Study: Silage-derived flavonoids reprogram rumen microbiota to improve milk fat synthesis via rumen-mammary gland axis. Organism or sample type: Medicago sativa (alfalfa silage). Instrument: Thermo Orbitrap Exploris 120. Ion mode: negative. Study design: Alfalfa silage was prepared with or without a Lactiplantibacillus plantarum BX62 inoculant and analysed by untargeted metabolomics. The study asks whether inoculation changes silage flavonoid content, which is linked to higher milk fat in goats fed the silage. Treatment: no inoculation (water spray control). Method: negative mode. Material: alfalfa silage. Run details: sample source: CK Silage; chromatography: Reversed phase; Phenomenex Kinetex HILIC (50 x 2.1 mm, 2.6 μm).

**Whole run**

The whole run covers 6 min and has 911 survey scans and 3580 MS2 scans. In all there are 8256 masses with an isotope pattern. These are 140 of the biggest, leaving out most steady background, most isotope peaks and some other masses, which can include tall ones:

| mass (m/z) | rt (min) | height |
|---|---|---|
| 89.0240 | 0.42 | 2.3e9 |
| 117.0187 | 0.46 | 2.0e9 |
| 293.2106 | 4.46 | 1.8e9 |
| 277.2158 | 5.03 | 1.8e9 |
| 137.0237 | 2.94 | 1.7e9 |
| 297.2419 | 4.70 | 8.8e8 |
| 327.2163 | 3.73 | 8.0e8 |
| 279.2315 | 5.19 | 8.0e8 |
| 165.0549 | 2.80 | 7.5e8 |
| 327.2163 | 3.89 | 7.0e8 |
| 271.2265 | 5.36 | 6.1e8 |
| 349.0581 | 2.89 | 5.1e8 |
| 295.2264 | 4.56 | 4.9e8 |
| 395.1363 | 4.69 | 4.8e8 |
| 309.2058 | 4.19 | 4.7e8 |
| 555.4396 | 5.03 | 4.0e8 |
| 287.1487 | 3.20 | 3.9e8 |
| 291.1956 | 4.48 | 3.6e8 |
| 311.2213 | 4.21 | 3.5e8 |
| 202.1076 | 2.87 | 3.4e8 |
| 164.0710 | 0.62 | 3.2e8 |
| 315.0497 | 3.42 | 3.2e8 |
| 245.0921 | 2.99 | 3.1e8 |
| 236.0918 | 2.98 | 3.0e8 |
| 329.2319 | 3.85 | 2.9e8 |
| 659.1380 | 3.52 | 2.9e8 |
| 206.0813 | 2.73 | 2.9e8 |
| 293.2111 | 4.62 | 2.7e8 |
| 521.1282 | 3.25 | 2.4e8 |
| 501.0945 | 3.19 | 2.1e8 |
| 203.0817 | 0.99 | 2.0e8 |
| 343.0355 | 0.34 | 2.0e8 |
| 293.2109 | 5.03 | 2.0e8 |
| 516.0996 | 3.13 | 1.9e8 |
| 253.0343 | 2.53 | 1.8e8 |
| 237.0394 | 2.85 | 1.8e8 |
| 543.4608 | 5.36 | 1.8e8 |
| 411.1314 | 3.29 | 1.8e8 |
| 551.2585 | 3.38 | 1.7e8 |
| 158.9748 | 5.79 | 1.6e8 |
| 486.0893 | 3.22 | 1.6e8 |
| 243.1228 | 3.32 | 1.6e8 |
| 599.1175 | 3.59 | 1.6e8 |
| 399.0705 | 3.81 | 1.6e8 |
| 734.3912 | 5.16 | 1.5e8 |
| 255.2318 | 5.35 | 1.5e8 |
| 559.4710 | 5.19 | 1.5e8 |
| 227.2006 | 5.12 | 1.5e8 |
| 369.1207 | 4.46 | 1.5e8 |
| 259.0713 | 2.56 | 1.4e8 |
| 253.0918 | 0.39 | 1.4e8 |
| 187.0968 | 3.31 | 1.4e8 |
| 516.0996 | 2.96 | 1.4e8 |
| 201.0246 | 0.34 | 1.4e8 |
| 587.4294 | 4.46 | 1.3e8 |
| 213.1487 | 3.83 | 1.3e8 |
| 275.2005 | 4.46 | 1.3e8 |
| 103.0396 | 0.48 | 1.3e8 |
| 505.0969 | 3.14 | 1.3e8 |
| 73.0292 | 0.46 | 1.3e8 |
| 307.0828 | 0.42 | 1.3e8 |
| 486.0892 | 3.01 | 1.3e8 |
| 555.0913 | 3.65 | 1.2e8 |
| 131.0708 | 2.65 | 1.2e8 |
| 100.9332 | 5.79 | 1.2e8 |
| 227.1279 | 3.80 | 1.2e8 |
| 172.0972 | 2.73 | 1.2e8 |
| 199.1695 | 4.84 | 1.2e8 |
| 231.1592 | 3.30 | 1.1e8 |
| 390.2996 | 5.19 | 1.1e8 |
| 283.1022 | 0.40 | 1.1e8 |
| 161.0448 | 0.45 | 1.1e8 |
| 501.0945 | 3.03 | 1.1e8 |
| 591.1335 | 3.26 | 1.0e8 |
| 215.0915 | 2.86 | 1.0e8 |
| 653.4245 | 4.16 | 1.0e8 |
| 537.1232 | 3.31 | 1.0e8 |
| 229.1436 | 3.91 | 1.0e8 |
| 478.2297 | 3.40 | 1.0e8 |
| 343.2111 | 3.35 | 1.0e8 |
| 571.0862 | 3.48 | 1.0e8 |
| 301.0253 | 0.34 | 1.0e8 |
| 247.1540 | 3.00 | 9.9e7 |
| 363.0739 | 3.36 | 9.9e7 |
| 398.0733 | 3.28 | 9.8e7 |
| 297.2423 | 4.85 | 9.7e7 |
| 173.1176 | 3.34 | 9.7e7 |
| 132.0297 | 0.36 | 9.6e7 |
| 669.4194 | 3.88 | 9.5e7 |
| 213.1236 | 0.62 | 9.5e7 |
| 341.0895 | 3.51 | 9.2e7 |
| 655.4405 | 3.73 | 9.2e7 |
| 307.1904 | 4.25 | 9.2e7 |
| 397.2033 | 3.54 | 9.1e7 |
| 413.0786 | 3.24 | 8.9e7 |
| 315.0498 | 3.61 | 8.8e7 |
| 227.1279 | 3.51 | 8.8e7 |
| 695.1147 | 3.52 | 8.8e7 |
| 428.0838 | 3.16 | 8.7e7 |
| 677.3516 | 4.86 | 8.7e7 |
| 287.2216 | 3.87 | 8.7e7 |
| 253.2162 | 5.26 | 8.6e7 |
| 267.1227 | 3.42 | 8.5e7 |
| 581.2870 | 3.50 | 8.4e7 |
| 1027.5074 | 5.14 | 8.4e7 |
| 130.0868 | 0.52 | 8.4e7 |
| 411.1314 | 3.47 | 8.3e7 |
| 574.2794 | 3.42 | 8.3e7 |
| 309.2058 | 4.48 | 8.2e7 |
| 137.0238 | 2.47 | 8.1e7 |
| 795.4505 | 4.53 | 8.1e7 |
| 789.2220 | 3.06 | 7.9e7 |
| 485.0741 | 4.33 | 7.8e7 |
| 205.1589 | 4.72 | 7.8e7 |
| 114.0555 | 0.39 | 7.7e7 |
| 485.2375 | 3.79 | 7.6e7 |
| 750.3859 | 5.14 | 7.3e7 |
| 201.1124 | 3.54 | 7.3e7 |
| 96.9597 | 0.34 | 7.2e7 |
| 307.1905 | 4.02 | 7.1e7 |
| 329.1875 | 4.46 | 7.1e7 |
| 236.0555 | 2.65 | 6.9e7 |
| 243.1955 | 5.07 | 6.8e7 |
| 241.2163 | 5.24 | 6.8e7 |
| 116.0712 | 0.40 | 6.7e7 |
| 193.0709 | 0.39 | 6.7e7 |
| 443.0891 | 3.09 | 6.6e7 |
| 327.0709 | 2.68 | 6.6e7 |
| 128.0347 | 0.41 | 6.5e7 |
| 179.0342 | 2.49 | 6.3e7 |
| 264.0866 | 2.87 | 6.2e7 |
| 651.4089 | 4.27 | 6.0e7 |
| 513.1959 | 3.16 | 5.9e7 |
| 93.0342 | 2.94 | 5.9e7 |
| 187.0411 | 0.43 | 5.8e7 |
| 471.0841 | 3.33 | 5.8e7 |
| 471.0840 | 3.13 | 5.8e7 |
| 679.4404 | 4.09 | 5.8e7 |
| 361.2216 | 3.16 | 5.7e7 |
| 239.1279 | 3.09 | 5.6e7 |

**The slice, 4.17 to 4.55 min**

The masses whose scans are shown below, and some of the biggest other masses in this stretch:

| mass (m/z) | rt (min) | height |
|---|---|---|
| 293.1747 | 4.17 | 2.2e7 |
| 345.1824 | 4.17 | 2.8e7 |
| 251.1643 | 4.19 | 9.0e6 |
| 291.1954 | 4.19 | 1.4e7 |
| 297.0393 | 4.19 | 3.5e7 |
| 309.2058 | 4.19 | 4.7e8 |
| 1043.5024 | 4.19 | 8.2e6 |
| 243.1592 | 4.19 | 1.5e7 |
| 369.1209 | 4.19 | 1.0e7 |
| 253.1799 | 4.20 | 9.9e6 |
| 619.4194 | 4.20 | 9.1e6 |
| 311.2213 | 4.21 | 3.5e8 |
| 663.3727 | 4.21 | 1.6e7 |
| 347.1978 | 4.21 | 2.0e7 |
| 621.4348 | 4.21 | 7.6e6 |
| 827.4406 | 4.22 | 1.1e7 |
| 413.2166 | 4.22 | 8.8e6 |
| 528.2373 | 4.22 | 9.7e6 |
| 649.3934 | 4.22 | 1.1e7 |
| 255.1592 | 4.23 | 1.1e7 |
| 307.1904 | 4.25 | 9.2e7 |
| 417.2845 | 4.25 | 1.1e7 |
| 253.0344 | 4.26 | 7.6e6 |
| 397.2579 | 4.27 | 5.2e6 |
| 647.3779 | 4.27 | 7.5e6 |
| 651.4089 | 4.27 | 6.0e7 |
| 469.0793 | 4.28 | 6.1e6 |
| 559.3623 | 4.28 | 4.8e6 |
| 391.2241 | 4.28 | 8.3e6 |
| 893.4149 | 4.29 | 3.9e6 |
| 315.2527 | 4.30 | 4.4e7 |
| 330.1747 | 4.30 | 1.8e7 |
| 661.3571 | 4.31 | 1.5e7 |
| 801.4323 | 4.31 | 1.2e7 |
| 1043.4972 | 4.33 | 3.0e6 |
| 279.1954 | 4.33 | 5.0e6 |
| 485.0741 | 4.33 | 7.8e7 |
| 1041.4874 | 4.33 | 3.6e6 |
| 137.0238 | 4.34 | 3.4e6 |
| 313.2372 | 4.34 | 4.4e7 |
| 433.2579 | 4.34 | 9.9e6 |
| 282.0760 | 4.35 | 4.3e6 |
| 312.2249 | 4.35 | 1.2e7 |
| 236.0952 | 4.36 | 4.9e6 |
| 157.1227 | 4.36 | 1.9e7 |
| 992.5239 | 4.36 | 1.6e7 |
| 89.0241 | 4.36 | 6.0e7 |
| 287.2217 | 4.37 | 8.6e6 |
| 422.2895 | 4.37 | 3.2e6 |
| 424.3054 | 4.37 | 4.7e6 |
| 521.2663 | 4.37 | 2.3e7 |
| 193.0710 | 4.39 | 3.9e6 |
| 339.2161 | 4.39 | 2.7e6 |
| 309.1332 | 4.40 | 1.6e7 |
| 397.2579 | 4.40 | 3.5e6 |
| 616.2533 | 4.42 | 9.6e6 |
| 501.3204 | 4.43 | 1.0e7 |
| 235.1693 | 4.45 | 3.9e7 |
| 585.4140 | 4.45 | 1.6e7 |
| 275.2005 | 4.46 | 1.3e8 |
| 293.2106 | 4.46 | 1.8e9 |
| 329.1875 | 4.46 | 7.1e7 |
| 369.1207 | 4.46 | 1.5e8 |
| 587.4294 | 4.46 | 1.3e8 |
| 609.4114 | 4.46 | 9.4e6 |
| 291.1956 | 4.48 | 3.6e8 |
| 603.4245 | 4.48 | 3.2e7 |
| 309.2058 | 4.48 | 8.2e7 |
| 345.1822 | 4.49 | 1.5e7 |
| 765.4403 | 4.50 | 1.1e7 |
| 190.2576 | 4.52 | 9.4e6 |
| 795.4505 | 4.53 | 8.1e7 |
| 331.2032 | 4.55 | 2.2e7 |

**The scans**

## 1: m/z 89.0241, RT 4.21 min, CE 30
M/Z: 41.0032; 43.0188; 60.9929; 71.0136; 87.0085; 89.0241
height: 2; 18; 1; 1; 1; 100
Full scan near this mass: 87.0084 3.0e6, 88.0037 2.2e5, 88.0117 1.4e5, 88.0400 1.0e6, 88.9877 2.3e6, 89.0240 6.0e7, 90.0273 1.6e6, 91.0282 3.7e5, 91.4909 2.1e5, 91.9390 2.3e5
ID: Fragment formulas: 71.0136 C3H3O2-, 60.9929 CHO3-, 43.0188 C2H3O-, 41.0032 C2HO-. Ion formula C3H5O3-; adduct and structure open.

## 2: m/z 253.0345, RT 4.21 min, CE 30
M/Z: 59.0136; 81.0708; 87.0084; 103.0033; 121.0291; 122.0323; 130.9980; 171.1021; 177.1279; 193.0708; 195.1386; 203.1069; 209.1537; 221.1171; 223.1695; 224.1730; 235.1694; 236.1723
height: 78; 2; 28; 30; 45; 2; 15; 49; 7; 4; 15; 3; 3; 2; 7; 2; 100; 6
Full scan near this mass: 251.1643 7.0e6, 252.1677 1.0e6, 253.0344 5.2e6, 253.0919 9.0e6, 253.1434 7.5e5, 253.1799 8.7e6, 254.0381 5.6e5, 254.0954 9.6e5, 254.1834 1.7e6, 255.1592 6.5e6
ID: Fragments: 121.0291 C7H5O2-, 103.0033 C3H3O4-, 87.0084 C3H3O3-, 59.0136 C2H3O2-. C11H9O7-; most likely C11H10O7 as [M-H]-. No structure assigned. The spectrum may be mixed.
Chance of each structure for C11H10O7 [M-H]-:
- Benzoyl meso-tartaric acid, O=C(OC(C(=O)O)C(O)C(=O)O)c1ccccc1: 21%
- 4-benzoyloxy-2,3-dihydroxy-4-oxobutanoic acid, O=C(OC(=O)C(O)C(O)C(=O)O)c1ccccc1: 5%
- not listed: 74%

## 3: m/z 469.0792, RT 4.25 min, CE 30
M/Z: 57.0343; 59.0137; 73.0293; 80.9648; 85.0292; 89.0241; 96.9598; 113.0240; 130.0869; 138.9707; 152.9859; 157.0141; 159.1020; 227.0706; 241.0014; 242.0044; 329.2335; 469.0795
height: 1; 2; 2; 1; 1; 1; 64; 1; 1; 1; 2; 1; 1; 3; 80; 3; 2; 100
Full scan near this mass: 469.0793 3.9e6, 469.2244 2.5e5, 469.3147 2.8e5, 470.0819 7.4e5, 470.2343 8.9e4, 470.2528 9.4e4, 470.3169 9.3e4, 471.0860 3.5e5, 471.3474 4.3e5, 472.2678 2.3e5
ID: Peaks explained: 241.0014 C6H9O8S-, 96.9598 HO4S-. C20H21O11S-; most likely C20H22O11S as [M-H]-. No structure assigned.

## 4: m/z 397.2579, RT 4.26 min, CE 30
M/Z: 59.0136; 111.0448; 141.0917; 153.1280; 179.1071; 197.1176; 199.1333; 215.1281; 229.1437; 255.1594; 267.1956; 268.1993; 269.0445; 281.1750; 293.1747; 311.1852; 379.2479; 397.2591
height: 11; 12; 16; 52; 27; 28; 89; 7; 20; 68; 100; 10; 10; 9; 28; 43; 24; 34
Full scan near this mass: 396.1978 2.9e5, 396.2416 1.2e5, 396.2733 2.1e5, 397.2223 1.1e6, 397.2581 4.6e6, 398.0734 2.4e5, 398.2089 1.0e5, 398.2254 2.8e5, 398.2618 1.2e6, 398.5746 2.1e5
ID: Peaks explained: 267.1956 C16H27O3-, 255.1594 C14H23O4-, 199.1333 C11H19O3-, 153.1280 C10H17O-. C22H37O6-; most likely C22H38O6 as [M-H]-. No structure assigned.

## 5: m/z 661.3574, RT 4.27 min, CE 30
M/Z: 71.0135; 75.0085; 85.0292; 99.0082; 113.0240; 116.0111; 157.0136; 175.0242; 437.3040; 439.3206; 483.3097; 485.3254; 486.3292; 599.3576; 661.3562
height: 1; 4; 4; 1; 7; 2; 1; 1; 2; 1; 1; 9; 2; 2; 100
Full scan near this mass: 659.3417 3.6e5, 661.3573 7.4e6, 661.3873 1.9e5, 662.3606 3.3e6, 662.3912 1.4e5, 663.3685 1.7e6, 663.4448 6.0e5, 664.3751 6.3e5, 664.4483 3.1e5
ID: Peaks explained: 485.3254 C30H45O5-, 113.0240 C5H5O3-, 85.0292 C4H5O2-, 75.0085 C2H3O3-. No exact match. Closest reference: Olean-12-en-28-oic acid, 3-(beta-D-glucopyranuronosyloxy)-23-hydroxy-, (3beta,5xi,9xi,18xi)-, CC1(C)CCC2(C(=O)O)CCC3(C)C(=CCC4C5(C)CCC(OC6OC(C(=O)O)C(O)C(O)C6O)C(C)(CO)C5CCC43C)C2C1 ([M-H]- 647.3801), shifted by +13.9793 (+O -H2). 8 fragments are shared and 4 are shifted. Formula C36H54O11, [M-H]-. Most simply CH2 oxidized to a carbonyl, position undetermined. The link is tentative.

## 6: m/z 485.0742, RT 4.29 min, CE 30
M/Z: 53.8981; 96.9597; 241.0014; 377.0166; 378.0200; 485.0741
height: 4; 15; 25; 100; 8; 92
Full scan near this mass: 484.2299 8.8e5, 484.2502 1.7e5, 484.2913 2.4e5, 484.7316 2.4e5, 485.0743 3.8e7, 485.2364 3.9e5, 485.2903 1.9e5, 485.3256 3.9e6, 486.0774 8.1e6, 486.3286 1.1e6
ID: Fragment formulas: 377.0166 C13H13O11S-, 241.0014 C6H9O8S-, 96.9597 HO4S-. C20H21O12S-; most likely C20H22O12S as [M-H]-. No structure assigned.

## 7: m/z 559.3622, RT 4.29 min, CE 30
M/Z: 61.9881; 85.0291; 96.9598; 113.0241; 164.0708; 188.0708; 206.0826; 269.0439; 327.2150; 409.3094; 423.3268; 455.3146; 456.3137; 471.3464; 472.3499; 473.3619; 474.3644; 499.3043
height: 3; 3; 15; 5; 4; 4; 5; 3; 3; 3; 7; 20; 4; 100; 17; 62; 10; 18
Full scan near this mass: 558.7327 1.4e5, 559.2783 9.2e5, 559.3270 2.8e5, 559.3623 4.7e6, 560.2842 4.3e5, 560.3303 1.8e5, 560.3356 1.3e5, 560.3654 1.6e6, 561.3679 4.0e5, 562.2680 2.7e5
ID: Neutral losses: C3H2O3 to 473.3619. Best ion formula, uncertain: C33H51O7-.

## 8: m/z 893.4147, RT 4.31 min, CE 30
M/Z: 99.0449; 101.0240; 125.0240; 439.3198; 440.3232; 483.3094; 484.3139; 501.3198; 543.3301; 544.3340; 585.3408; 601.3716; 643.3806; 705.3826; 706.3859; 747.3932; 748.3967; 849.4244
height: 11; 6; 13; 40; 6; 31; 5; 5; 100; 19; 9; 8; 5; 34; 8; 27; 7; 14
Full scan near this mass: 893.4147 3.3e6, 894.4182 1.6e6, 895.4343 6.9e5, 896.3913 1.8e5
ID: Peaks explained: 849.4244 C44H65O16-, 747.3932 C40H59O13-, 705.3826 C38H57O12-, 543.3301 C32H47O7-, 483.3094 C30H43O5-, 439.3198 C29H43O3-. C45H65O18-; most likely C45H66O18 as [M-H]-. No structure assigned.

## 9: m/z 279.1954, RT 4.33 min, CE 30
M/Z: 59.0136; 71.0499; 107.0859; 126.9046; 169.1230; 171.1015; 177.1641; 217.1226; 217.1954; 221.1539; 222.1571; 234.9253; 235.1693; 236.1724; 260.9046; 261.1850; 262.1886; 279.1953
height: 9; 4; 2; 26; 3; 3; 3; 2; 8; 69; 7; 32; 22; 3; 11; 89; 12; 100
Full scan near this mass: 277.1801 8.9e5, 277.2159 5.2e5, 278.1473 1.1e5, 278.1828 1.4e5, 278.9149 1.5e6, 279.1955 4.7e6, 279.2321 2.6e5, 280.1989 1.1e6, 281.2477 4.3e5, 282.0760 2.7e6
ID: Fragments: 261.1850 C17H25O2-, 221.1539 C14H21O2-. Ion formula C17H27O3-; adduct and structure open.

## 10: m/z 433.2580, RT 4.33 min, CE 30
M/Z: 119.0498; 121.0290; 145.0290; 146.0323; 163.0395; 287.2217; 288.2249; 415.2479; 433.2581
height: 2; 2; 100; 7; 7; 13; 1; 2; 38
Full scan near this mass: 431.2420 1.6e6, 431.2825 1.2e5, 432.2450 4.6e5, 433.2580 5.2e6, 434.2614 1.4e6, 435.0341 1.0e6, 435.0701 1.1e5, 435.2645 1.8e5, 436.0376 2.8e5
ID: Fragments: 287.2217 C16H31O4-, 145.0290 C9H5O2-. C25H37O6-; most likely C25H38O6 as [M-H]-. No structure assigned.
Chance of each structure for C25H38O6 [M-H]-:
- O=C(O)CCCCCCCC(O)CCCCCCCOC(=O)C=Cc1ccc(O)cc1 (in silico): 4%
- O=C(O)CCCCCCCCC(O)CCCCCCOC(=O)C=Cc1ccc(O)cc1 (in silico): 4%
- O=C(O)CCCCCCCCC(CCCCCCO)OC(=O)C=Cc1ccc(O)cc1 (in silico): 3%
- not listed: 89%

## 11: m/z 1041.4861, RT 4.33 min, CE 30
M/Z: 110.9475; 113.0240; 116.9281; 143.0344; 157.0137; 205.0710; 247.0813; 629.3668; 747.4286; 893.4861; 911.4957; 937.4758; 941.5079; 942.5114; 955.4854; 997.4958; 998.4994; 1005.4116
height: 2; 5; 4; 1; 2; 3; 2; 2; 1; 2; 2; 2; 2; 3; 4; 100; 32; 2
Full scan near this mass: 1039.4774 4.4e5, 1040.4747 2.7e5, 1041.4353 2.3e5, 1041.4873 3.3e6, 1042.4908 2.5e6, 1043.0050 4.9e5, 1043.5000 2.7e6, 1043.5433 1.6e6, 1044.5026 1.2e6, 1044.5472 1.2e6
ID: Fragments: 997.4958 C50H77O20-, 955.4854 C48H75O19-, 113.0240 C5H5O3-. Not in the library, but it fragments like 3-(4'O-Malonyl)Rha(1-2)Gal(1-2)GluA-Soyasaponenol B( NMR) (CC1OC(OC2C(OC3C(OC4CCC5(C)C(CCC6(C)C5CC=C5C7CC(C)(C)CC(O)C7(C)CCC56C)C4(C)CO)OC(C(=O)O)C(O)C3O)OC(CO)C(O)C2O)C(O)C(O)C1OC(=O)CC(=O)O) offset by +13.9793 = +O -H2. (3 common, 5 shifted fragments) That gives C51H78O22 ([M-H]-). Suggests CH2 oxidized to a carbonyl. The link is tentative.

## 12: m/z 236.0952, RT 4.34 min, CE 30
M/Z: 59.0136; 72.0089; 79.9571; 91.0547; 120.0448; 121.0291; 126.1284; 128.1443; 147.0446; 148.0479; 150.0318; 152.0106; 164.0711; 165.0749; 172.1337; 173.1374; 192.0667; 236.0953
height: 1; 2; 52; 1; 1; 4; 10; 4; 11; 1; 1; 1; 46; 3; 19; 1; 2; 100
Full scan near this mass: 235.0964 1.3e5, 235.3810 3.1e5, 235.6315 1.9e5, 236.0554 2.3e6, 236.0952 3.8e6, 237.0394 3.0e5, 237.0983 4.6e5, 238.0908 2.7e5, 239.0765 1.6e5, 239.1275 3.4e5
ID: Fragment formulas: 172.1337 C9H18NO2-, 164.0711 C9H10NO2-. C9H18NO4S- fits the precursor's mass; [M-H]- of C9H19NO4S. Structure not assigned.

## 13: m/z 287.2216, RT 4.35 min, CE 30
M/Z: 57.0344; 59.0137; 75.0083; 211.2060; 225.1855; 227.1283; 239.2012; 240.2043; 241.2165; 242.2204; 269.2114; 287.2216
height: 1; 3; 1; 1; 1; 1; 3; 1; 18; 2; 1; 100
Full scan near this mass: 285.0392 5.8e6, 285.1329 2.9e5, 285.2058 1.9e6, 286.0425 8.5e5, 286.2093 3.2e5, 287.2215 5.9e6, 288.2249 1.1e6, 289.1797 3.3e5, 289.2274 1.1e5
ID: Peaks explained: 241.2165 C15H29O2-, 239.2012 C15H27O2-. Ion formula C16H31O4-; adduct and structure open.

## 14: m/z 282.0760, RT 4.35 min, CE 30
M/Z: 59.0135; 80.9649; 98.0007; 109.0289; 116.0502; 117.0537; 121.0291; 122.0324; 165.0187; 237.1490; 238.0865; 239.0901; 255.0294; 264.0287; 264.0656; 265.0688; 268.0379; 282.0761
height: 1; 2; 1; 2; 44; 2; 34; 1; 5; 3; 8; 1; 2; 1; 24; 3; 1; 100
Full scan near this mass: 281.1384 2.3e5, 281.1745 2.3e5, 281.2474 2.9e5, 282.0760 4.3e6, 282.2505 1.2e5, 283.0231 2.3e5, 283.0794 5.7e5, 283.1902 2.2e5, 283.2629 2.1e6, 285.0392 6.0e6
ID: Fragments: 121.0291 C7H5O2-, 116.0502 C8H6N-. C16H12NO4-; most likely C16H13NO4 as [M-H]-. No structure assigned.

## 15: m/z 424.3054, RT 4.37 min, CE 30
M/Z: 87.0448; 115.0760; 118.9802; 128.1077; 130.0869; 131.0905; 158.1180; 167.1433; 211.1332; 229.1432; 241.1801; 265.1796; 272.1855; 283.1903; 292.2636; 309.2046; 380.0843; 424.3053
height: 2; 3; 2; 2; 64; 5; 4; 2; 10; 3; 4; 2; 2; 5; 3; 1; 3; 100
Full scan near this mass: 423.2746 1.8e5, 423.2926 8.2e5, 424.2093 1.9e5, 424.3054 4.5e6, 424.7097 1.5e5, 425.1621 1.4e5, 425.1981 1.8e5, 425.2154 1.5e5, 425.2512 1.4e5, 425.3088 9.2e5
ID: Assigned ions: 283.1903 C16H27O4-, 211.1332 C12H19O3-, 158.1180 C8H16NO2-, 130.0869 C6H12NO2-. C24H42NO5-; most likely C24H43NO5 as [M-H]-. No structure assigned.

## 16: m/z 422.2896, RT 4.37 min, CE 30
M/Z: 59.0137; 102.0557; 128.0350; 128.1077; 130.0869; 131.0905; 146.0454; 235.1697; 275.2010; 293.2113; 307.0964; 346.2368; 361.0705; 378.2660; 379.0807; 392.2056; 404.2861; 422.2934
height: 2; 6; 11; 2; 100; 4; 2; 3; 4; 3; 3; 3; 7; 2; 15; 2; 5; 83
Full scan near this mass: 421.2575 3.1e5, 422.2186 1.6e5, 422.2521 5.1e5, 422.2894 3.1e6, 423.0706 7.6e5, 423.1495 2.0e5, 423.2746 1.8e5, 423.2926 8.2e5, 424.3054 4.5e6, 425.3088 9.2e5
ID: Ranked ion formulas (unconfirmed): C24H40NO5-, score 0.76. If right, neutral C24H41NO5, [M-H]-. If C24H40NO5-: fragment formulas: 130.0869 C6H12NO2-, 128.0350 C5H6NO3-, 102.0557 C4H8NO2-.

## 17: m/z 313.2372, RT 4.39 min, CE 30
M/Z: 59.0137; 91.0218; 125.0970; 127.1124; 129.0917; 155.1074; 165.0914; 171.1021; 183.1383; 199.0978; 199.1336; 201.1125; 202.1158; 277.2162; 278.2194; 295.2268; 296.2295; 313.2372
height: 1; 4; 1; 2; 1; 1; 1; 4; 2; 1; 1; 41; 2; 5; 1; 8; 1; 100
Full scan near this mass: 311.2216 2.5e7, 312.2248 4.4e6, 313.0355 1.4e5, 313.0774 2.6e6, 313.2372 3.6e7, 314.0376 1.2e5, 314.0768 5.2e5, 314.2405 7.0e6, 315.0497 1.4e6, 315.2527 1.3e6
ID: Lipid FA 18:1;O2 (C18H34O4, [M-H]-), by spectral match.

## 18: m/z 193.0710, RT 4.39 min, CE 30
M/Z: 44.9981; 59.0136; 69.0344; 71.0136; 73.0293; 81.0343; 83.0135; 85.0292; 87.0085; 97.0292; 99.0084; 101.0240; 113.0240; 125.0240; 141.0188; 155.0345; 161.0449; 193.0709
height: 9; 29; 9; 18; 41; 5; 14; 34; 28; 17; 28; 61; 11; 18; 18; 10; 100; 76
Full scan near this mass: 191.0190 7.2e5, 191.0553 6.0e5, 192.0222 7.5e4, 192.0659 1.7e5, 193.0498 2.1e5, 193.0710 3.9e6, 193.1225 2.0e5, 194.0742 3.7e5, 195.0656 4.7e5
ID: Peaks explained: 161.0449 C6H9O5-, 101.0240 C4H5O3-. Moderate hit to Quebrachitol, OC1C(O)C(O)C(OC)C(O)C1O; C7H14O6 as [M-H]-. The formula is firmer than the structure.

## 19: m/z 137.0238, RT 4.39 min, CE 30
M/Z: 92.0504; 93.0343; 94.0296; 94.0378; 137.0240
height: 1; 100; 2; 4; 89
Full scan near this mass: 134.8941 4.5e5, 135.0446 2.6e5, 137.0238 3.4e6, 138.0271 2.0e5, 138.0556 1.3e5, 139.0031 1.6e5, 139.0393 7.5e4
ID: Ion formula C7H5O3-; adduct and structure open. May be an in-source fragment.

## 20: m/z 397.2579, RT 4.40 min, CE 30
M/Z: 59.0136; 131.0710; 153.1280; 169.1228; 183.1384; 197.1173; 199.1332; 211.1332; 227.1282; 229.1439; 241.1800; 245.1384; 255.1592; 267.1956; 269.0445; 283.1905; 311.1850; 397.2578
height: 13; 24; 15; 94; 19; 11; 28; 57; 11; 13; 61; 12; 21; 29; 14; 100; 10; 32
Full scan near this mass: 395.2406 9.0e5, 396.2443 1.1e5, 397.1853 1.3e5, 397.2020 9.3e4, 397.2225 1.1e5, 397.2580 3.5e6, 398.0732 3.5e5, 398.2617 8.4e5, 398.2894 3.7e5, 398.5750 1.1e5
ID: Assigned ions: 283.1905 C16H27O4-, 267.1956 C16H27O3-, 241.1800 C14H25O3-, 211.1332 C12H19O3-, 199.1332 C11H19O3-, 169.1228 C10H17O2-. C22H37O6-; most likely C22H38O6 as [M-H]-. No structure assigned.

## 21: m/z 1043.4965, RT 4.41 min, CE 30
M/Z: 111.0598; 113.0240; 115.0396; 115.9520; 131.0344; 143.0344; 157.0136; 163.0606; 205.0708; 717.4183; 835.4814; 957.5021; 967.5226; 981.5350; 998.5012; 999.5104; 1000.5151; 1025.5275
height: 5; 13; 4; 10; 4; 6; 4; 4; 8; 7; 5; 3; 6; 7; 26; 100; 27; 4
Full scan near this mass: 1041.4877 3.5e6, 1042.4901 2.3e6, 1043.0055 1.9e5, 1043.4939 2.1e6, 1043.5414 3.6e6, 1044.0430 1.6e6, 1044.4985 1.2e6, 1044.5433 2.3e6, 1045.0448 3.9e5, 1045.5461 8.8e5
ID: Low-mass fragments fit 143.0344 C6H7O4-, 113.0240 C5H5O3-. The spectrum may be mixed.

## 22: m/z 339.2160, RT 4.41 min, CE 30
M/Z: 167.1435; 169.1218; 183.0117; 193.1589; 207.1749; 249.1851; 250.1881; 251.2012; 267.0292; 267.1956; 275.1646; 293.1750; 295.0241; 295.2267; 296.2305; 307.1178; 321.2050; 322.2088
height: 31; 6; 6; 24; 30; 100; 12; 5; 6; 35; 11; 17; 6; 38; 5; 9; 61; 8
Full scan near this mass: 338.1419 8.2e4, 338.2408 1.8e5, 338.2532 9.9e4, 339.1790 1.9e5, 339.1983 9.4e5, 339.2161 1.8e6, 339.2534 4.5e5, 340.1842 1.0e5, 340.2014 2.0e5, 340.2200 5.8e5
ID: Assigned ions: 321.2050 C19H29O4-, 249.1851 C16H25O2-. Ion formula C19H31O5-; adduct and structure open.

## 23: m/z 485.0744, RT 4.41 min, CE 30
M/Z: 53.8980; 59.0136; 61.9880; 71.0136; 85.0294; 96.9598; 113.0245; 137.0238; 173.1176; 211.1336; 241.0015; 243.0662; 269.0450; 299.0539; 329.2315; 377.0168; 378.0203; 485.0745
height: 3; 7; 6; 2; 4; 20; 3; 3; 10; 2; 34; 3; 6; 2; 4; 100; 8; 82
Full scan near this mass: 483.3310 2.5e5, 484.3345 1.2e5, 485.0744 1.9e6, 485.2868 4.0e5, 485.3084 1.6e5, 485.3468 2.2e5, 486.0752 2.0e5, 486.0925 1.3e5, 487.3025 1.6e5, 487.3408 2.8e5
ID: Fragment formulas: 377.0168 C13H13O11S-, 241.0015 C6H9O8S-, 96.9598 HO4S-, 59.0136 C2H3O2-. C20H21O12S-; most likely C20H22O12S as [M-H]-. No structure assigned.

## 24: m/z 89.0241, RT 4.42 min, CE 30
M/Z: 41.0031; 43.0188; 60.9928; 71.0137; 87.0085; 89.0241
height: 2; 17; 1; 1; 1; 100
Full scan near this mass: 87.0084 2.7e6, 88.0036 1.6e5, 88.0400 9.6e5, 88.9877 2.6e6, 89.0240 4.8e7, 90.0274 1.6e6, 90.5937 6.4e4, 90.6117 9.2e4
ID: Assigned product ions: 71.0137 C3H3O2-, 60.9928 CHO3-, 43.0188 C2H3O-, 41.0031 C2HO-. Ion formula C3H5O3-; adduct and structure open. May be an in-source fragment.

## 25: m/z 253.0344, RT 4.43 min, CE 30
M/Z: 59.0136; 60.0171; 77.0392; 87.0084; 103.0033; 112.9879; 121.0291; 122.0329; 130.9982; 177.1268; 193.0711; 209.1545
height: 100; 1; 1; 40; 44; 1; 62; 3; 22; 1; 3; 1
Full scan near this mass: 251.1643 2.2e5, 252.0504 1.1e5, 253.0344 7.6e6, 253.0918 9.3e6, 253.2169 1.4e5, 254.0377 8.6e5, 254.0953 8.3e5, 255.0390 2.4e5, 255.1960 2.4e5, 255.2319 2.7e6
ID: Assigned ions: 121.0291 C7H5O2-, 103.0033 C3H3O4-, 59.0136 C2H3O2-. Ion formula C11H9O7-; adduct and structure open.

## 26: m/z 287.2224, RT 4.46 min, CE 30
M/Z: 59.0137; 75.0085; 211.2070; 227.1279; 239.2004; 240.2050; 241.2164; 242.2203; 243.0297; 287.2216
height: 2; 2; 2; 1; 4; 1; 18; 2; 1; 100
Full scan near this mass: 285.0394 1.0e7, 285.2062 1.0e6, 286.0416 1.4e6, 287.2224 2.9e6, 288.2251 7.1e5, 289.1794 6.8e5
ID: Assigned product ions: 241.2164 C15H29O2-, 239.2004 C15H27O2-, 59.0137 C2H3O2-. Ion formula C16H31O4-; adduct and structure open. Class: Fatty Acyls.

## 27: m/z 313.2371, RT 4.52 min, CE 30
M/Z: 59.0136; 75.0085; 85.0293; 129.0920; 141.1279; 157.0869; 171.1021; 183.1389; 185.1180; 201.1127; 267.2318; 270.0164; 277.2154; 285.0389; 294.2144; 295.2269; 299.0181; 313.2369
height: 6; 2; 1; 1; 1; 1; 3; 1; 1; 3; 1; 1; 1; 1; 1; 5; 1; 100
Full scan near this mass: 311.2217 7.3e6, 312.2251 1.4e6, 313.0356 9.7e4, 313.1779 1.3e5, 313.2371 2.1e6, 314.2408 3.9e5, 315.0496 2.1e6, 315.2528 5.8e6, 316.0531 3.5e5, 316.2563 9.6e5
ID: Ion formula C18H33O4-; adduct and structure open.

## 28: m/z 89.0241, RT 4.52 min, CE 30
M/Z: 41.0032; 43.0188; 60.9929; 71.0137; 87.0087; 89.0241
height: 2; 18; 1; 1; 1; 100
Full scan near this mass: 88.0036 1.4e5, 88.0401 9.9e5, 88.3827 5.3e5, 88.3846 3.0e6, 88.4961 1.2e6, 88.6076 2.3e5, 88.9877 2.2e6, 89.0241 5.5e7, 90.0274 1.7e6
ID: Assigned ions: 71.0137 C3H3O2-, 60.9929 CHO3-, 43.0188 C2H3O-, 41.0032 C2HO-. Ion formula C3H5O3-; adduct and structure open.

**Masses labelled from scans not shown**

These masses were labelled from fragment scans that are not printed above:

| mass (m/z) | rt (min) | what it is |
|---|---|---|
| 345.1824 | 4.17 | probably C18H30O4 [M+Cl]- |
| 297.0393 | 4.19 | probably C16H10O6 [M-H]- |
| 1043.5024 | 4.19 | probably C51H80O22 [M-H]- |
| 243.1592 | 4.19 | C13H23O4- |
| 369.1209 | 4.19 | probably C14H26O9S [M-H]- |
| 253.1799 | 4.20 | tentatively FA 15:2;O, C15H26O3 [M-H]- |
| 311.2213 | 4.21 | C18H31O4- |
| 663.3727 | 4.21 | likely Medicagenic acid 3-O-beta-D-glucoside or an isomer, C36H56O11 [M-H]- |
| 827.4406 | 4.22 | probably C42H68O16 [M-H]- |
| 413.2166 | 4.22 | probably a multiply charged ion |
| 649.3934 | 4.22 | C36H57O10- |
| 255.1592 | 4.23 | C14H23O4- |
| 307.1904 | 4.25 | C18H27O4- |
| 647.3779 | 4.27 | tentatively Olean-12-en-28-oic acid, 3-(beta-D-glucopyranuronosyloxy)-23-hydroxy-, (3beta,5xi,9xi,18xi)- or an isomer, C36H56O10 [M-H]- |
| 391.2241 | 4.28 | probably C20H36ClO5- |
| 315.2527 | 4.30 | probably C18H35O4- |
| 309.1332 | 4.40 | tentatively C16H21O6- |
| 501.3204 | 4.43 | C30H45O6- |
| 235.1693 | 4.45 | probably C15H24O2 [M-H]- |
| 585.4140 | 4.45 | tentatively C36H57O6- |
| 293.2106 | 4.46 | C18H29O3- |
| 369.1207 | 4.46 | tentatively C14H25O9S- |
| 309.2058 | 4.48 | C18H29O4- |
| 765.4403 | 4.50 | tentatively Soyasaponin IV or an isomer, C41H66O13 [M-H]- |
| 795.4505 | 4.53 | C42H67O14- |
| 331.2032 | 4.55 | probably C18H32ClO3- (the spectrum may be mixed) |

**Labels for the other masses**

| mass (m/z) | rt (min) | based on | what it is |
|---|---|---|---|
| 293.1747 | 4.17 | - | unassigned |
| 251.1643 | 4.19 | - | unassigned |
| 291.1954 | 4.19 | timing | probably [M-H-H2O]- of the molecule that gives 345.1824 (C18H30O4) |
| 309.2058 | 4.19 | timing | probably [M-H]- of the molecule that gives 345.1824 (C18H30O4) |
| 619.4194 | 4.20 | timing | probably [2M-H]- of the molecule that gives 345.1824 (C18H30O4) |
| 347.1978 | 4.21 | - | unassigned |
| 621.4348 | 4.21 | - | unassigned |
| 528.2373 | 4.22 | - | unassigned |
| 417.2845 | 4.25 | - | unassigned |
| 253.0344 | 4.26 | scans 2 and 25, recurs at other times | probably C11H10O7 [M-H]- (the spectrum may be mixed) (perhaps background, or a peak's tail) |
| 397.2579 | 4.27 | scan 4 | probably C22H38O6 [M-H]- |
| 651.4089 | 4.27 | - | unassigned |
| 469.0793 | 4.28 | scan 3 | probably C20H22O11S [M-H]- |
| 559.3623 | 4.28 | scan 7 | tentatively C33H51O7- |
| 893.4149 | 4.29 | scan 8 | probably C45H66O18 [M-H]- |
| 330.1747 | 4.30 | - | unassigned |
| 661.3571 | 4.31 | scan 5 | probably C36H54O11 [M-H]- |
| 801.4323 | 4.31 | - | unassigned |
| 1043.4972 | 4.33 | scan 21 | unassigned |
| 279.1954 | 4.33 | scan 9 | C17H27O3- |
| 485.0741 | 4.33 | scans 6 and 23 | probably C20H22O12S [M-H]- |
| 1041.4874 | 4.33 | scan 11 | probably C51H78O22 [M-H]- |
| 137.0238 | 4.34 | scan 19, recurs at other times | C7H5O3- (perhaps background, or a peak's tail) |
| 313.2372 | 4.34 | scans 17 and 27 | putatively FA 18:1;O2, C18H34O4 [M-H]- |
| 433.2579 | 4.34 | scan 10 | probably C25H38O6 [M-H]- |
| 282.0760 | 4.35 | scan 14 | probably C16H13NO4 [M-H]- |
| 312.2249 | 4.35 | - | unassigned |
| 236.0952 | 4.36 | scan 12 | probably C9H19NO4S [M-H]- |
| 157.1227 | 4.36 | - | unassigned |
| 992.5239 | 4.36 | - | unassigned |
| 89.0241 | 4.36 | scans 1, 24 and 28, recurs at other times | C3H5O3- (perhaps background, or a peak's tail) |
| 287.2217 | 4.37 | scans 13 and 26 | C16H31O4- |
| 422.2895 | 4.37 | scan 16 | unassigned |
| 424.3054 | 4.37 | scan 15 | probably C24H43NO5 [M-H]- |
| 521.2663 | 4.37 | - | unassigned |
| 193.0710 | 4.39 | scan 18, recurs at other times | tentatively Quebrachitol or an isomer, C7H14O6 [M-H]- (perhaps background, or a peak's tail) |
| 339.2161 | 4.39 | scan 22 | C19H31O5- |
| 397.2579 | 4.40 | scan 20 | probably C22H38O6 [M-H]- |
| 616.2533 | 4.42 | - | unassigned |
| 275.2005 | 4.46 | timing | probably [M-H-H2O]- of the molecule that gives 293.2106 (C18H30O3) |
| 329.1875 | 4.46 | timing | probably [M+Cl]- of the molecule that gives 293.2106 (C18H30O3) |
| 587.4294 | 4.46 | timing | probably [2M-H]- of the molecule that gives 293.2106 (C18H30O3) |
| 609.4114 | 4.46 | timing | probably [2M+Na-2H]- of the molecule that gives 293.2106 (C18H30O3) |
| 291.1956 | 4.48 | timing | probably [M-H-H2O]- of the molecule that gives 309.2058 (C18H30O4) |
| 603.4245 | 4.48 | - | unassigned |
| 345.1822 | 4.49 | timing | probably [M+Cl]- of the molecule that gives 309.2058 (C18H30O4) |
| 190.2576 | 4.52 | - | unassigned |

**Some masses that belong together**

- At 4.17 min, 4 masses probably come from one molecule, C18H30O4: 345.1824 [M+Cl]-, 309.2058 [M-H]-, 291.1954 [M-H-H2O]- and 619.4194 [2M-H]-.
- At 4.46 min, 5 masses probably come from one molecule, C18H30O3: 293.2106 [M-H]-, 329.1875 [M+Cl]-, 275.2005 [M-H-H2O]-, 587.4294 [2M-H]- and 609.4114 [2M+Na-2H]-.
- At 4.48 min, 3 masses probably come from one molecule, C18H30O4: 309.2058 [M-H]-, 345.1822 [M+Cl]- and 291.1956 [M-H-H2O]-.